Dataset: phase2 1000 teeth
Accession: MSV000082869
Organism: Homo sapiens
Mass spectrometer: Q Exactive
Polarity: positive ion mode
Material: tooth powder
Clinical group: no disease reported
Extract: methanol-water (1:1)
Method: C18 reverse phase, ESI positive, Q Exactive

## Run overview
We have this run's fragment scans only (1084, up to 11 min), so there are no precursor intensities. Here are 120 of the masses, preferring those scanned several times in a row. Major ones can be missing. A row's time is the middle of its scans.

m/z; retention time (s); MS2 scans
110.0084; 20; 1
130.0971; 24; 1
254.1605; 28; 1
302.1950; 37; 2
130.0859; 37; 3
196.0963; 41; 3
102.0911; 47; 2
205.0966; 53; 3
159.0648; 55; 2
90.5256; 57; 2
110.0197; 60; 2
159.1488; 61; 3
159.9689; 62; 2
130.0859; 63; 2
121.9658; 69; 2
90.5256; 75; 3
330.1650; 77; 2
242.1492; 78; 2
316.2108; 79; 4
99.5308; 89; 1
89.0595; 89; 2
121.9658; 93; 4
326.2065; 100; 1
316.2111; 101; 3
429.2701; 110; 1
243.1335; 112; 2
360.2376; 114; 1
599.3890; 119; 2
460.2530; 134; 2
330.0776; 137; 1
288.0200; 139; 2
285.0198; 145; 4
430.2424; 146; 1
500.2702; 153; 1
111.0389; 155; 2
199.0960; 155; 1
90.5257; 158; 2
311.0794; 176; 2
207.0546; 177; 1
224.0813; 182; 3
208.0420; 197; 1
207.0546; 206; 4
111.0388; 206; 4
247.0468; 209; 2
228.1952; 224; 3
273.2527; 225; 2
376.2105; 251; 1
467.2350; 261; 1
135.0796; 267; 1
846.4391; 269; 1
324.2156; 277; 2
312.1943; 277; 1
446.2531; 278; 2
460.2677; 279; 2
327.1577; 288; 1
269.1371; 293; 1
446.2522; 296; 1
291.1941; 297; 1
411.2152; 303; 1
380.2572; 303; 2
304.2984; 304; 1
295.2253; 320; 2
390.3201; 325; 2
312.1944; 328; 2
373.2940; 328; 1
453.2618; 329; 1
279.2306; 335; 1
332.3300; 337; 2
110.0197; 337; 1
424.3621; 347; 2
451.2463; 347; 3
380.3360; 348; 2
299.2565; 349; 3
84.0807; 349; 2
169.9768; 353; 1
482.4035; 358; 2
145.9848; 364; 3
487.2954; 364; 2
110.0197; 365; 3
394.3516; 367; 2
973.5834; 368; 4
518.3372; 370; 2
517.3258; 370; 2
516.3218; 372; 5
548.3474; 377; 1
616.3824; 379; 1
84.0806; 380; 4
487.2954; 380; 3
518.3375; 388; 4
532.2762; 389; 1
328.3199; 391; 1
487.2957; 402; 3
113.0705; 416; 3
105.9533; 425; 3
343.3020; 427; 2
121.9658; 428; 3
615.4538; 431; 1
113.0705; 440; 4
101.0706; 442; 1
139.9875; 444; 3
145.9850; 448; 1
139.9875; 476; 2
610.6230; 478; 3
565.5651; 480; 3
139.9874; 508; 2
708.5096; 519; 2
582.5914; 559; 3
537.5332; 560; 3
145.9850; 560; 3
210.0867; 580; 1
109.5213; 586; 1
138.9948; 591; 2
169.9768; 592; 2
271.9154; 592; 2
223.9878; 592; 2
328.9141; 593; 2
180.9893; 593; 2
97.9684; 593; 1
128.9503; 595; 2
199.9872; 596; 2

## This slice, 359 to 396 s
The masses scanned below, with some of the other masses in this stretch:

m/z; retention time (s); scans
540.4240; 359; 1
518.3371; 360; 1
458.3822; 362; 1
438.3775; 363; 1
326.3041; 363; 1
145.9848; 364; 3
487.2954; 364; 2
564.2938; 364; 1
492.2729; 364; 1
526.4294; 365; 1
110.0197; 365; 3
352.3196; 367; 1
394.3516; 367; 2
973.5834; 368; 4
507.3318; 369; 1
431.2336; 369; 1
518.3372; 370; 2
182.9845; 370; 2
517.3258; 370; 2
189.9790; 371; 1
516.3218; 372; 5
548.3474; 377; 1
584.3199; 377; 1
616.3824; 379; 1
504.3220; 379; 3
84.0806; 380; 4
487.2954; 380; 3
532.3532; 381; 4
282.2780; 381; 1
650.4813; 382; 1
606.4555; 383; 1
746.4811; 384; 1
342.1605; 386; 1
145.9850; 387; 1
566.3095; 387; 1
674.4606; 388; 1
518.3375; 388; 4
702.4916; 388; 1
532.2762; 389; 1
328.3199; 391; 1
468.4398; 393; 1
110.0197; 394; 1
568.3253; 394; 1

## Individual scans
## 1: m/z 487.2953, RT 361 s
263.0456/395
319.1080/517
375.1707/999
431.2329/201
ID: Tentatively CC(C)(C)c1cc2c(c(C(C)(C)C)c1)OP(=O)(O)Oc1c(cc(C(C)(C)C)cc1C(C)(C)C)C2 (C29H43O4P, [M+H]+). Estimated probability 0.54. Likely class: Organic phosphoric acids and derivatives.
Peak assignments:
- 263.0456: C13H12O4P+
- 319.1080: C17H20O4P+
- 375.1707: C21H28O4P+
- 431.2329: C25H36O4P+ loss of C4H8
Chance of each structure for C29H43O4P [M+H]+:
- CC(C)(C)c1cc2c(c(C(C)(C)C)c1)OP(=O)(O)Oc1c(cc(C(C)(C)C)cc1C(C)(C)C)C2: 54%
- CC(C)(C)c1ccc2c(C(C)(C)C)c1Cc1c(C(C)(C)C)ccc(c1C(C)(C)C)OP(=O)(O)O2: 4%
- COP1(=O)Oc2c(cc(C(C)(C)C)cc2C(C)(C)C)-c2cc(C(C)(C)C)cc(C(C)(C)C)c2O1: 4%
- CC(C)(C)c1cc2c(c(C(C)(C)C)c1)Cc1c(cc(C(C)(C)C)cc1C(C)(C)C)OP(=O)(O)O2: 4%
- other: 34%

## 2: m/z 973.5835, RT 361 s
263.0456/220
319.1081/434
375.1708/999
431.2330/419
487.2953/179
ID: Appears at about the same time as scan 1, and the two masses fit one molecule, C29H43O4P, as [M+H]+ there and [2M+H]+ here. The ion is then C58H87O8P2+.
Peak assignments:
- 263.0456: C13H12O4P+
- 319.1081: C17H20O4P+
- 375.1708: C21H28O4P+

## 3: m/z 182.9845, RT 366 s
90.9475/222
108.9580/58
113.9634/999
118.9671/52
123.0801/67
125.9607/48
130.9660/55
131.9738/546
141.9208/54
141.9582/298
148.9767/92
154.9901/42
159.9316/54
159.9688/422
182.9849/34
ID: Likely inorganic or metal-containing ion. Estimated probability 0.80.

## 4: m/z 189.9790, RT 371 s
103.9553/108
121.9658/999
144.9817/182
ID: Likely inorganic or metal-containing ion. Estimated probability 0.80.

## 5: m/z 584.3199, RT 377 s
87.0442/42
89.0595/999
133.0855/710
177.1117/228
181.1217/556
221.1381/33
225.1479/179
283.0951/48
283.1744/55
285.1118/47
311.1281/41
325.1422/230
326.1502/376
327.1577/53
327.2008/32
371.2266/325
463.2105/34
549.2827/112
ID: Best ion formula, uncertain: C33H46NO8+. Another ion of the same compound would help confirm this. Estimated probability 0.86.
Peak assignments:
- 87.0442: C4H7O2+
- 181.1217: C11H17O2+
- 225.1479: C13H21O3+
- 283.0951: C17H15O4+
- 283.1744: C12H27O7+
- 285.1118: C17H17O4+
- 311.1281: C19H19O4+
- 325.1422: C20H21O4+
- 326.1502: C20H22O4+•
- 327.1577: C20H23O4+
- 549.2827: C33H41O7+ loss of H2O + NH3

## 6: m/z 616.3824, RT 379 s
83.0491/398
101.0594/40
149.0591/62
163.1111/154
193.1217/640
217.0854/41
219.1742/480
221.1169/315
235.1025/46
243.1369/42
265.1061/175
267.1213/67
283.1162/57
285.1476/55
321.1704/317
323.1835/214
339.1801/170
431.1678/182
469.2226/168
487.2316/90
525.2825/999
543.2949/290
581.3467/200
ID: Likely formula C35H50O8 ([M+NH4]+, ion C35H54NO8+). Estimated probability 0.80.
Peak assignments:
- 83.0491: C5H7O+
- 101.0594: C5H9O2+
- 149.0591: C9H9O2+
- 163.1111: C11H15O+
- 193.1217: C12H17O2+
- 217.0854: C13H13O3+
- 219.1742: C15H23O+
- 221.1169: C13H17O3+
- 243.1369: C16H19O2+
- 265.1061: C14H17O5+
- 267.1213: C14H19O5+
- 283.1162: C14H19O6+
- 285.1476: C18H21O3+
- 321.1704: C18H25O5+
- 323.1835: C18H27O5+
- 339.1801: C18H27O6+
- 431.1678: C23H27O8+
- 487.2316: C27H35O8+
- 543.2949: C31H43O8+ loss of C4H11N
- 581.3467: C35H49O7+ loss of H2O + NH3

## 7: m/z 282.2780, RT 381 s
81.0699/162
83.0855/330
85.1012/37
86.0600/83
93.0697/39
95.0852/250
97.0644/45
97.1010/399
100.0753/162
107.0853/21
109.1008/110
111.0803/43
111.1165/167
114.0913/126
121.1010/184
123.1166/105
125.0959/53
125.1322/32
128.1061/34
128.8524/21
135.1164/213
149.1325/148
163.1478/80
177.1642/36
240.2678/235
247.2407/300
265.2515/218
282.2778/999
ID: A weak lead: FA 18:1 amide, C18H35NO, [M+H]+. Estimated probability 0.51.
Peak assignments:
- 81.0699: C6H9+
- 83.0855: C6H11+
- 85.1012: C6H13+
- 86.0600: C4H8NO+
- 93.0697: C7H9+
- 95.0852: C7H11+
- 97.0644: C6H9O+
- 97.1010: C7H13+
- 100.0753: C5H10NO+
- 107.0853: C8H11+
- 109.1008: C8H13+
- 111.0803: C7H11O+
- 111.1165: C8H15+
- 114.0913: C6H12NO+
- 121.1010: C9H13+
- 123.1166: C9H15+
- 125.0959: C8H13O+
- 125.1322: C9H17+
- 128.1061: C7H14NO+
- 135.1164: C10H15+
- 149.1325: C11H17+
- 240.2678: C16H34N+ loss of C2H2O
- 247.2407: C18H31+ loss of H2O + NH3
- 265.2515: C18H33O+ loss of NH3
- 282.2778: C18H36NO+ (precursor)

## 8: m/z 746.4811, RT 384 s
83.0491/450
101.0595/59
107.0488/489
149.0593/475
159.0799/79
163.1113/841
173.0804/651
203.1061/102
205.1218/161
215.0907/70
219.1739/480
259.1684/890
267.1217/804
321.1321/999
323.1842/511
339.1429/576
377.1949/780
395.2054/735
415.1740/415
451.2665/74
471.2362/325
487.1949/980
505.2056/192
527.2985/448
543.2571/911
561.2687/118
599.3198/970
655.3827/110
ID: Likely formula C42H64O10 ([M+NH4]+, ion C42H68NO10+). Estimated probability 0.88. Likely class: Benzene and substituted derivatives.
Peak assignments:
- 83.0491: C5H7O+
- 101.0595: C5H9O2+
- 107.0488: C7H7O+
- 149.0593: C9H9O2+
- 159.0799: C11H11O+
- 163.1113: C11H15O+
- 173.0804: C8H13O4+
- 203.1061: C13H15O2+
- 205.1218: C13H17O2+
- 215.0907: C10H15O5+
- 219.1739: C15H23O+
- 259.1684: C17H23O2+
- 267.1217: C14H19O5+
- 321.1321: C17H21O6+
- 323.1842: C18H27O5+
- 339.1429: C17H23O7+
- 377.1949: C21H29O6+
- 395.2054: C21H31O7+
- 415.1740: C23H27O7+
- 451.2665: C25H39O7+
- 471.2362: C27H35O7+
- 505.2056: C26H33O10+
- 527.2985: C31H43O7+
- 561.2687: C30H41O10+
Chance of each structure for C42H64O10 [M+NH4]+:
- CC(C)(C)c1cc(CCC(=O)OCC(CO)(COC(=O)CCO)COC(=O)CCc2cc(C(C)(C)C)c(O)c(C(C)(C)C)c2)cc(C(C)(C)C)c1O (in silico): 6%
- CC(C)(C)c1cc(CCC(=O)OCC(CO)(COCCC(=O)O)COC(=O)CCc2cc(C(C)(C)C)c(O)c(C(C)(C)C)c2)cc(C(C)(C)C)c1O (in silico): 6%
- other: 88%

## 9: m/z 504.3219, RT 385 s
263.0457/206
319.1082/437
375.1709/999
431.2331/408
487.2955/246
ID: Tentatively CC(C)(C)c1cc2c(c(C(C)(C)C)c1)OP(=O)(O)Oc1c(cc(C(C)(C)C)cc1C(C)(C)C)C2 (C29H43O4P, [M+NH4]+). Estimated probability 0.63.
Peak assignments:
- 263.0457: C13H12O4P+
- 319.1082: C17H20O4P+
- 375.1709: C21H28O4P+
- 431.2331: C25H36O4P+ loss of C4H11N
- 487.2955: C29H44O4P+ loss of NH3
Chance of each structure for C29H43O4P [M+NH4]+:
- CC(C)(C)c1cc2c(c(C(C)(C)C)c1)OP(=O)(O)Oc1c(cc(C(C)(C)C)cc1C(C)(C)C)C2: 63%
- other: 37%

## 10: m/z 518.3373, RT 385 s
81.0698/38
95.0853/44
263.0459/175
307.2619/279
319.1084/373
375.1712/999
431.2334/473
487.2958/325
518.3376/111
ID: Neutral losses: CH5N to 487.2958. Formula candidates: C30H49NO4P+ 0.42. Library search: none.

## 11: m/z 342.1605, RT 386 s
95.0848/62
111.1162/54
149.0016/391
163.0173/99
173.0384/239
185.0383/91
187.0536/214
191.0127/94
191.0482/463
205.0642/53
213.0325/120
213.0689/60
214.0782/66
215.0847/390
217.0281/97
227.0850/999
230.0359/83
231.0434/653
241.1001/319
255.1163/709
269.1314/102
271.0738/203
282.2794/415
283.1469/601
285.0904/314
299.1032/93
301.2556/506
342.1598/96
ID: Small ions: 111.1162 C8H15+, 95.0848 C7H11+. Formula: undetermined. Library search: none.

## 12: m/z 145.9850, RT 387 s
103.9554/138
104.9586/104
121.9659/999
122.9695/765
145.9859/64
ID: Likely inorganic or metal-containing ion. Estimated probability 0.80.

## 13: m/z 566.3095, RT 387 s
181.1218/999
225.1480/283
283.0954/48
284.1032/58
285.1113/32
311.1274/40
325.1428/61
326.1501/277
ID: Best ion formula, uncertain: C34H40N5O3+. Another ion of the same compound would help confirm this. Estimated probability 0.51.
Peak assignments:
- 181.1218: C11H17O2+
- 225.1480: C13H21O3+
- 284.1032: C15H14N3O3+
- 311.1274: C20H15N4+
- 325.1428: C21H17N4+
- 326.1501: C18H20N3O3+

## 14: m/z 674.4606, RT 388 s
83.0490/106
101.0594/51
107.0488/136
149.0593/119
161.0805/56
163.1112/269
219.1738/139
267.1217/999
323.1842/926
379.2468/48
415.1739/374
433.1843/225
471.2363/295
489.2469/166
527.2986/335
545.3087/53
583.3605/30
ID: [M+NH4]+ of C39H60O8, probably CC(C)(C)c1cc(CCC(=O)OCC(CO)(CO)COC(=O)CCc2cc(C(C)(C)C)c(O)c(C(C)(C)C)c2)cc(C(C)(C)C)c1O. Estimated probability 0.77. Likely class: Benzene and substituted derivatives.
Peak assignments:
- 83.0490: C5H7O+
- 101.0594: C5H9O2+
- 107.0488: C7H7O+ hydroxybenzyl
- 149.0593: C9H9O2+
- 161.0805: C7H13O4+
- 163.1112: C11H15O+
- 219.1738: C15H23O+ (piece *Cc1cc(C(C)(C)C)c(O)c(C(C)(C)C)c1)
- 267.1217: C14H19O5+
- 323.1842: C18H27O5+
- 379.2468: C22H35O5+
- 433.1843: C23H29O8+
- 489.2469: C27H37O8+
- 545.3087: C31H45O8+
Chance of each structure for C39H60O8 [M+NH4]+:
- CC(C)(C)c1cc(CCC(=O)OCC(CO)(CO)COC(=O)CCc2cc(C(C)(C)C)c(O)c(C(C)(C)C)c2)cc(C(C)(C)C)c1O: 77%
- other: 23%

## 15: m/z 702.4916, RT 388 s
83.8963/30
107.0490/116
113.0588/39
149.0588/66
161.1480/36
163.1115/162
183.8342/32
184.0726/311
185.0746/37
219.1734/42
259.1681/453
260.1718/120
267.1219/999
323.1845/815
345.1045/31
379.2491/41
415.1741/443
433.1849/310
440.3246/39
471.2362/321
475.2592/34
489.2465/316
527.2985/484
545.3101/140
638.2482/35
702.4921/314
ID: Small ions: 163.1115 C11H15O+, 107.0490 C7H7O+. Formula: undetermined. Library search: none.

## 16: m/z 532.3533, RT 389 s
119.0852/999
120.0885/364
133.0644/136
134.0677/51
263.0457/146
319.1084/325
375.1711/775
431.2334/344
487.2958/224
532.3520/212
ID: Neutral losses: C2H7N to 487.2958. Small ions: 119.0852 C9H11+. Formula: undetermined. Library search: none.

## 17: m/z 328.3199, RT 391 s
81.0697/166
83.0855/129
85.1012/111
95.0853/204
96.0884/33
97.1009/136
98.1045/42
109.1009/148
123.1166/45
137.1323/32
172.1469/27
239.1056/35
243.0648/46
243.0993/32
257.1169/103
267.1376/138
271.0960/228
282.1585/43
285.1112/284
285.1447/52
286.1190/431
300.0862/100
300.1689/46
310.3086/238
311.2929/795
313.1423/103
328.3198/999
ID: Tentatively NAE 18:0, CCCCCCCCCCCCCCCCCC(=O)NCCO or a related isomer (C20H41NO2, [M+H]+). Estimated probability 0.58.
Peak assignments:
- 81.0697: C6H9+
- 83.0855: C6H11+
- 85.1012: C6H13+
- 95.0853: C7H11+
- 97.1009: C7H13+
- 109.1009: C8H13+
- 123.1166: C9H15+
- 310.3086: C20H40NO+ loss of H2O
- 311.2929: C20H39O2+ loss of NH3
- 328.3198: C20H42NO2+ (precursor)

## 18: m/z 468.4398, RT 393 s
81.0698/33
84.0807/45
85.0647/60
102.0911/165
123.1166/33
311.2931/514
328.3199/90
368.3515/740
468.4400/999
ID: Likely CCCCCCCCCCCCCCCCCC(=O)OCCN1C(C)(C)CC(O)CC1(C)C or a close isomer (C29H57NO3, [M+H]+). Estimated probability 0.71. Likely class: Fatty Acyls.
Peak assignments:
- 81.0698: C6H9+
- 84.0807: C5H10N+
- 85.0647: C5H9O+
- 102.0911: C5H12NO+
- 123.1166: C9H15+
- 311.2931: C20H39O2+
- 328.3199: C20H42NO2+
- 368.3515: C23H46NO2+
- 468.4400: C29H58NO3+ (precursor)

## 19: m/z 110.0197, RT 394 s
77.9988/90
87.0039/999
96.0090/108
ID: Likely inorganic or metal-containing ion. Estimated probability 0.92.

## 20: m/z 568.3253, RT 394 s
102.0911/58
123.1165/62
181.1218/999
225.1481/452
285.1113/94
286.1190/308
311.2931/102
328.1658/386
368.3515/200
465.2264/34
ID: Formula candidates: C33H46NO7+ 0.81. Under C33H46NO7+: peaks explained: 311.2931 C20H39O2+, 285.1113 C17H17O4+, 225.1481 C13H21O3+, 181.1218 C11H17O2+, 123.1165 C9H15+, 102.0911 C5H12NO+. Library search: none.

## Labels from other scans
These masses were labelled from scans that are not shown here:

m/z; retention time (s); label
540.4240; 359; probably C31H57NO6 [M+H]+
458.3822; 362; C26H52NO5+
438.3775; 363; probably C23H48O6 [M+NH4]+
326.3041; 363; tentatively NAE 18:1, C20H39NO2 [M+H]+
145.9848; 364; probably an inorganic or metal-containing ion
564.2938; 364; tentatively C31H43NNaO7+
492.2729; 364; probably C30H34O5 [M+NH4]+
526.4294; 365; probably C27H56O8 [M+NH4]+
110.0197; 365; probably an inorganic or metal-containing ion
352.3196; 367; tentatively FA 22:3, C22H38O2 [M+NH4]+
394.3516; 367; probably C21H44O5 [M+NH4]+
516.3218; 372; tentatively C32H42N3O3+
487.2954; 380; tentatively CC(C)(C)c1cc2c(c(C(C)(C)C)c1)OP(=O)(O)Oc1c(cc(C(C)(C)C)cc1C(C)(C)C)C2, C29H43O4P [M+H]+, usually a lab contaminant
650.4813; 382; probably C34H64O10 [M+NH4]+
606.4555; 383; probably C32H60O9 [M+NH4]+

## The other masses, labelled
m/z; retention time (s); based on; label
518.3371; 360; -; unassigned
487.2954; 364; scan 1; tentatively CC(C)(C)c1cc2c(c(C(C)(C)C)c1)OP(=O)(O)Oc1c(cc(C(C)(C)C)cc1C(C)(C)C)C2, C29H43O4P [M+H]+, usually a lab contaminant
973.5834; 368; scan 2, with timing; probably [2M+H]+ of the molecule that gives 487.2954 (C29H43O4P), usually a lab contaminant
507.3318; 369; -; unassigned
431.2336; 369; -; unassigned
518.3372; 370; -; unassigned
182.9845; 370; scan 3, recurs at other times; probably an inorganic or metal-containing ion (perhaps background, or a peak's tail)
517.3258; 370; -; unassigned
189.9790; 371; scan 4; probably an inorganic or metal-containing ion
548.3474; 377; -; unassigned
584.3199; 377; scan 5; tentatively C33H46NO8+
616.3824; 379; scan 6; probably C35H50O8 [M+NH4]+
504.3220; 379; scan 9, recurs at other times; tentatively CC(C)(C)c1cc2c(c(C(C)(C)C)c1)OP(=O)(O)Oc1c(cc(C(C)(C)C)cc1C(C)(C)C)C2, C29H43O4P [M+NH4]+, usually a lab contaminant (perhaps background, or a peak's tail)
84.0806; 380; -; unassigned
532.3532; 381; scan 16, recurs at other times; unassigned (perhaps background, or a peak's tail)
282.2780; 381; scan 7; tentatively FA 18:1 amide, C18H35NO [M+H]+, usually a lab contaminant
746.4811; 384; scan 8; probably C42H64O10 [M+NH4]+
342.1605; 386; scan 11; unassigned
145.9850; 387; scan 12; probably an inorganic or metal-containing ion
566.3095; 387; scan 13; tentatively C34H40N5O3+
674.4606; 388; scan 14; likely CC(C)(C)c1cc(CCC(=O)OCC(CO)(CO)COC(=O)CCc2cc(C(C)(C)C)c(O)c(C(C)(C)C)c2)cc(C(C)(C)C)c1O, C39H60O8 [M+NH4]+, usually a lab contaminant
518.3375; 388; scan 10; unassigned
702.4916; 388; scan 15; unassigned
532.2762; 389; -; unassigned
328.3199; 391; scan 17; tentatively NAE 18:0 or an isomer, C20H41NO2 [M+H]+
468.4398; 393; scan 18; likely CCCCCCCCCCCCCCCCCC(=O)OCCN1C(C)(C)CC(O)CC1(C)C or an isomer, C29H57NO3 [M+H]+, usually a lab contaminant
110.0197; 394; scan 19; probably an inorganic or metal-containing ion
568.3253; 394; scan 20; unassigned

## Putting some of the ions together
- At 364 s, 2 masses probably come from one molecule, tentatively CC(C)(C)c1cc2c(c(C(C)(C)C)c1)OP(=O)(O)Oc1c(cc(C(C)(C)C)cc1C(C)(C)C)C2 (C29H43O4P), usually a lab contaminant: 487.2954 [M+H]+ and 973.5834 [2M+H]+.